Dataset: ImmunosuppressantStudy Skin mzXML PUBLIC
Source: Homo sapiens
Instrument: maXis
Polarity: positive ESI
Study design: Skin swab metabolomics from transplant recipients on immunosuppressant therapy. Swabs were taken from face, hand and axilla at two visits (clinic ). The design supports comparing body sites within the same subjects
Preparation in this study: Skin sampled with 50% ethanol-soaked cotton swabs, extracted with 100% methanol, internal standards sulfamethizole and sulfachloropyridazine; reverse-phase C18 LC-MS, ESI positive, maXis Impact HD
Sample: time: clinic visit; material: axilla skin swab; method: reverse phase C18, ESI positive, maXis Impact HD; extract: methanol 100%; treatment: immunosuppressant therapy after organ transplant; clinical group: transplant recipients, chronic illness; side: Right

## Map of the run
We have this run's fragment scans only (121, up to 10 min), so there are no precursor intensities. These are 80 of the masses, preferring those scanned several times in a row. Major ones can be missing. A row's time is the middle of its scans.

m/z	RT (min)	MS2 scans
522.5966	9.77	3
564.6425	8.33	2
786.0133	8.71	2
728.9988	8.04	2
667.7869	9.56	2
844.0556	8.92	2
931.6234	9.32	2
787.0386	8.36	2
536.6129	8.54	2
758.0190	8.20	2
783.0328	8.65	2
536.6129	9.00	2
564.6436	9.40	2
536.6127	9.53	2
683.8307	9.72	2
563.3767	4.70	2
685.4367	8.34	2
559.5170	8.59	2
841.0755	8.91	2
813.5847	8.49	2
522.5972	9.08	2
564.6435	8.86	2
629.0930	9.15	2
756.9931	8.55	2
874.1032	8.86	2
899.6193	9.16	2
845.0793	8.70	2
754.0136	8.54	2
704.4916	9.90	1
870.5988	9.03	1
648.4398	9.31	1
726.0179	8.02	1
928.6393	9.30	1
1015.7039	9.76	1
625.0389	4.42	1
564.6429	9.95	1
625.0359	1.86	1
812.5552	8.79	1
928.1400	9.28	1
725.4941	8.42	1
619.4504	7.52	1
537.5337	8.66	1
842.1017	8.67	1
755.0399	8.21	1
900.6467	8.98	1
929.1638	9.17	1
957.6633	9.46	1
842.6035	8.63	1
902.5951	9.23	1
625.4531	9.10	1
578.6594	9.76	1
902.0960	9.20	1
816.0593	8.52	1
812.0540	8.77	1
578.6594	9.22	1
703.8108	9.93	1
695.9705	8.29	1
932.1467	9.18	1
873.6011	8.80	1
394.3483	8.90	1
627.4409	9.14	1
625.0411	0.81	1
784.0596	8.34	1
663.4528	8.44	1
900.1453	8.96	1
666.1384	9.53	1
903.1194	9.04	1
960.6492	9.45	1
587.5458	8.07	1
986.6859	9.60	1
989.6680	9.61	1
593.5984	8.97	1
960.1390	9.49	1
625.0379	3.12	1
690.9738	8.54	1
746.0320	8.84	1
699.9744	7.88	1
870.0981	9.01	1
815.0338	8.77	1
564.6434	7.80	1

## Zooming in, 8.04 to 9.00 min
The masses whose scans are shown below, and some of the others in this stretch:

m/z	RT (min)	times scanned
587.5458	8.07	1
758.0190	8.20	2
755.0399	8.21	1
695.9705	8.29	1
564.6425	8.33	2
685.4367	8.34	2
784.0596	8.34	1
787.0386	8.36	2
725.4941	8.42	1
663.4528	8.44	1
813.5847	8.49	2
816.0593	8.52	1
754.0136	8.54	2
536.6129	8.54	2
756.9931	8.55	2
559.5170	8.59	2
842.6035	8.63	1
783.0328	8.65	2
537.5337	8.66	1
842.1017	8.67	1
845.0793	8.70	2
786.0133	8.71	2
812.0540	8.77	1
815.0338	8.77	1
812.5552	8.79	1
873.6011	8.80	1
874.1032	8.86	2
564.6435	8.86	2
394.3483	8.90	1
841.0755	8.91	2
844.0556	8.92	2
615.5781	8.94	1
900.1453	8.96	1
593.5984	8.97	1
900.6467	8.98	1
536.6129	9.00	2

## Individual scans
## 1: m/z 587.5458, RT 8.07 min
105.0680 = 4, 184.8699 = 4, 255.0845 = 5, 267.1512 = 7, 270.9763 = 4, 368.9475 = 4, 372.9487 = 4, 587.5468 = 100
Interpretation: Ion formula probably C36H72N2NaO2+. Another ion of the same compound would help confirm this.

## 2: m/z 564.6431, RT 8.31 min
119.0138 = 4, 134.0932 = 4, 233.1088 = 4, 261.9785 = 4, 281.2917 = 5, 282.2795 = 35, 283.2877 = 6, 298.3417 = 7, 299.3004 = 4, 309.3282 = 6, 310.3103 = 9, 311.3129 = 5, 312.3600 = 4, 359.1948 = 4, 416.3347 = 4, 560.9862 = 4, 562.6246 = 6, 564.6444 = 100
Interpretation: Ion formula probably C39H82N+.

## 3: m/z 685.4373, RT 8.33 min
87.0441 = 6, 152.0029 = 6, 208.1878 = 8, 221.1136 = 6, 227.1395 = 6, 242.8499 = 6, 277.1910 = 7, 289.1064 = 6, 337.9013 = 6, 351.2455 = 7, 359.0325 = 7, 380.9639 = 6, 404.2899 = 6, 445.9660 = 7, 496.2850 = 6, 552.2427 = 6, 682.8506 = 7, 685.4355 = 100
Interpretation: Ion formula probably C42H63NaO4P+. Another ion of the same compound would help confirm this.

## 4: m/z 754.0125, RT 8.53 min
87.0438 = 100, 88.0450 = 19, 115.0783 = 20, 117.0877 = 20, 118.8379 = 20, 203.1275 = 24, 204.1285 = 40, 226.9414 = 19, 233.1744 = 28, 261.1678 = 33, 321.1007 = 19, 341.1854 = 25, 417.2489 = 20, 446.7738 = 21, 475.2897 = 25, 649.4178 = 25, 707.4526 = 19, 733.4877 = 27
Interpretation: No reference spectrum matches. Formula: undetermined. Fragments with one fitting formula: 87.0438 C4H7O2+.

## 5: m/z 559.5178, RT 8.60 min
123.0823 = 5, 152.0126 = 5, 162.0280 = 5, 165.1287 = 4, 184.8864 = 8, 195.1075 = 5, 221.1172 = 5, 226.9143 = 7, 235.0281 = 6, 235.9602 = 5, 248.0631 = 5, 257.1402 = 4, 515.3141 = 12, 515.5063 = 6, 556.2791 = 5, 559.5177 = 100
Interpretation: Ion formula C34H68N2NaO2+; adduct and structure open. Another ion of the same compound would help confirm this.

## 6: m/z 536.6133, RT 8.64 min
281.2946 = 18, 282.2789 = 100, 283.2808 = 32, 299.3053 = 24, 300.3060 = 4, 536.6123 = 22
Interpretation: Ion formula probably C37H78N+. Much of the strong signal is not assigned to this ion.

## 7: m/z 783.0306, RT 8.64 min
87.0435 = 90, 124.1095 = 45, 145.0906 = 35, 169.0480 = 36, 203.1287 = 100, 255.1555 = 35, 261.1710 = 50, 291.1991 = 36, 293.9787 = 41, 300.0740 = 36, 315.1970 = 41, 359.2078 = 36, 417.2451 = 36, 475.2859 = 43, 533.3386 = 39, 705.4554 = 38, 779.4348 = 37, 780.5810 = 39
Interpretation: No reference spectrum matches. Formula: undetermined. Fragments with one fitting formula: 87.0435 C4H7O2+.

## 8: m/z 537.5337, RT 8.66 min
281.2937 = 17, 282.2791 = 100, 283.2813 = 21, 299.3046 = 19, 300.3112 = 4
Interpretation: Tentatively N-[2-(hexadecanoylamino)ethyl]hexadecanamide, CCCCCCCCCCCCCCCC(=O)NCCNC(=O)CCCCCCCCCCCCCCC or a related isomer (C34H68N2O2, [M+H]+).
Annotated peaks:
- 299.3046 C18H39N2O+
- 282.2791 C18H36NO+
- 281.2937 C18H37N2+

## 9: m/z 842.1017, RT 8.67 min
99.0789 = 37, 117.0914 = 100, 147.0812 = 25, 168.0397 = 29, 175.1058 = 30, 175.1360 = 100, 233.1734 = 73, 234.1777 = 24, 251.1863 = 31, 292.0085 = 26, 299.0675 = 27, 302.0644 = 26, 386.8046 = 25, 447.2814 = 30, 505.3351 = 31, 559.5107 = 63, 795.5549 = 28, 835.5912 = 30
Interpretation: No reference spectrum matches. Formula: undetermined. Fragments with one fitting formula: 168.0397 C6H6N3O3+, 117.0914 C6H13O2+.

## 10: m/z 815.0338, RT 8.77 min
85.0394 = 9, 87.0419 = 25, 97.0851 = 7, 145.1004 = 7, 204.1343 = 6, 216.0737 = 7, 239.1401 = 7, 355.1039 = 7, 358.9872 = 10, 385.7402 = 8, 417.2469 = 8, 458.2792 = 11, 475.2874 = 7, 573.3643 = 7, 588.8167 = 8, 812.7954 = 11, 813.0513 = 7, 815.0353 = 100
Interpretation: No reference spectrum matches. Formula: undetermined. Fragments with one fitting formula: 85.0394 C3H5N2O+.

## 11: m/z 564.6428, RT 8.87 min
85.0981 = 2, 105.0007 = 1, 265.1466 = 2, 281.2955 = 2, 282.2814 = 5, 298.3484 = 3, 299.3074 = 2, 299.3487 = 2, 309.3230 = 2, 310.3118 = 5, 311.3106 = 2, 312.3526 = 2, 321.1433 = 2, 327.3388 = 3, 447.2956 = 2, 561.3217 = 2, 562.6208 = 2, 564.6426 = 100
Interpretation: Ion formula probably C39H82N+.

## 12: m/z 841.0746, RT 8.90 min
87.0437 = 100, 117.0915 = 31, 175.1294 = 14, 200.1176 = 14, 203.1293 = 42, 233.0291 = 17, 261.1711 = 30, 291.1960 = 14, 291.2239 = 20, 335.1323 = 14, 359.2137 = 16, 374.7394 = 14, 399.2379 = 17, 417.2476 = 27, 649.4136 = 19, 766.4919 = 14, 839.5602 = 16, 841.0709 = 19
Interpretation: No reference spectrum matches. Formula: undetermined. Fragments with one fitting formula: 117.0915 C6H13O2+, 87.0437 C4H7O2+.

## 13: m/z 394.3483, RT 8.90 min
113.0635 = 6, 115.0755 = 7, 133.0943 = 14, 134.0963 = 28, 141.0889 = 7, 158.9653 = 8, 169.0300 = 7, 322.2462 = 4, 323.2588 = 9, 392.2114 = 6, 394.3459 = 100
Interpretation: Ion formula C28H44N+; adduct and structure open. A better scan would help confirm this.

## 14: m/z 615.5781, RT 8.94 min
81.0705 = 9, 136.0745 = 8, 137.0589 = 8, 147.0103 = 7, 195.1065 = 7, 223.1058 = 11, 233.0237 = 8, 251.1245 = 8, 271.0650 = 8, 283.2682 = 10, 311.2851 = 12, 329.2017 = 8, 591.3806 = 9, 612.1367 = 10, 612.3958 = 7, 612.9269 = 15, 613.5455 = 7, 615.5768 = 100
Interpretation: Ion formula C38H76N2NaO2+; adduct and structure open. Another ion of the same compound would help confirm this.

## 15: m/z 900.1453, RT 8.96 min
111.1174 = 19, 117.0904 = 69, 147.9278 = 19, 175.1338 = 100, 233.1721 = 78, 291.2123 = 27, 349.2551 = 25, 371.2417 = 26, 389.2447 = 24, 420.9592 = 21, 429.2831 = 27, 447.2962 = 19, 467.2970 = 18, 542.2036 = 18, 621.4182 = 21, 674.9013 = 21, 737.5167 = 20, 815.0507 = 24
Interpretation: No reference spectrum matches. Formula: undetermined. Fragments with one fitting formula: 111.1174 C8H15+.

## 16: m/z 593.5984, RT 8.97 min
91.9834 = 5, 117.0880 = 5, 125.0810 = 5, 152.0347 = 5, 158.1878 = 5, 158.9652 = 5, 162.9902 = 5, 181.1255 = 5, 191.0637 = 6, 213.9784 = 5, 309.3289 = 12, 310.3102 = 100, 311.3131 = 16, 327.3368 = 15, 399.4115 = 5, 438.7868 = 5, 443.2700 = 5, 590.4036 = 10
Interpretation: Ion C38H77N2O2+, likely [M+H]+ of C38H76N2O2; structure open. A better scan would help confirm this.
Annotated peaks:
- 327.3368 C20H43N2O+
- 310.3102 C20H40NO+
Ranked candidates for C38H76N2O2 [M+H]+:
- CCCCCCCCCCCCCCCCCC(=O)NCCNC(=O)CCCCCCCCCCCCCCCCC, p=0.39
- CC(C)CCCCCCCCCCCCCCC(=O)NCCNC(=O)CCCCCCCCCCCCCCC(C)C, p=0.06
- something else, p=0.55

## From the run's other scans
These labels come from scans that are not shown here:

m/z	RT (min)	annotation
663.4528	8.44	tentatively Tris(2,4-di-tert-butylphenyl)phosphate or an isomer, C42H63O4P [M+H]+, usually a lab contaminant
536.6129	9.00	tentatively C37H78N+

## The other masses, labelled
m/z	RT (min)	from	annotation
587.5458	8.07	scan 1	tentatively C36H72N2NaO2+
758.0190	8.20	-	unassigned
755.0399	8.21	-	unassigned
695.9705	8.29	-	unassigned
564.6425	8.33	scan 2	tentatively C39H82N+
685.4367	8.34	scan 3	tentatively C42H63NaO4P+
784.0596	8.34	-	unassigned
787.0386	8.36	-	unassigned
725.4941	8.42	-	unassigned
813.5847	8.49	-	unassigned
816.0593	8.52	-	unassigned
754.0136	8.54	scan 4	unassigned
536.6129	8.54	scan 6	tentatively C37H78N+ (the spectrum may be mixed)
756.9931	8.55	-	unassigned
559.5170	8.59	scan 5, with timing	probably [M+Na]+ of the molecule that gives 537.5337 (tentatively N-[2-(hexadecanoylamino)ethyl]hexadecanamide or an isomer), usually a lab contaminant
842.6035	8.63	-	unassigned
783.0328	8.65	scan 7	unassigned
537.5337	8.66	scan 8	tentatively N-[2-(hexadecanoylamino)ethyl]hexadecanamide or an isomer, C34H68N2O2 [M+H]+, usually a lab contaminant
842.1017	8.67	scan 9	unassigned
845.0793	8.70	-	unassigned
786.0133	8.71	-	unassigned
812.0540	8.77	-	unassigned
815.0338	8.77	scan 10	unassigned
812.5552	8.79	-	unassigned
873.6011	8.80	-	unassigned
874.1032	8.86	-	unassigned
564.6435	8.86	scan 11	tentatively C39H82N+
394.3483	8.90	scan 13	probably C28H44N+
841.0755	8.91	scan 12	unassigned
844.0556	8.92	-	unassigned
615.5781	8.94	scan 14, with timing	probably [M+Na]+ of the molecule that gives 593.5984 (C38H76N2O2)
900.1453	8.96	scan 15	unassigned
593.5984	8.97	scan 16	probably C38H76N2O2 [M+H]+
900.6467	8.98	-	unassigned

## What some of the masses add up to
- At 8.66 min, 2 masses probably come from one molecule, tentatively N-[2-(hexadecanoylamino)ethyl]hexadecanamide or an isomer (C34H68N2O2), usually a lab contaminant: 537.5337 [M+H]+ and 559.5170 [M+Na]+.
- At 8.97 min, 2 masses probably come from one molecule, C38H76N2O2: 593.5984 [M+H]+ and 615.5781 [M+Na]+.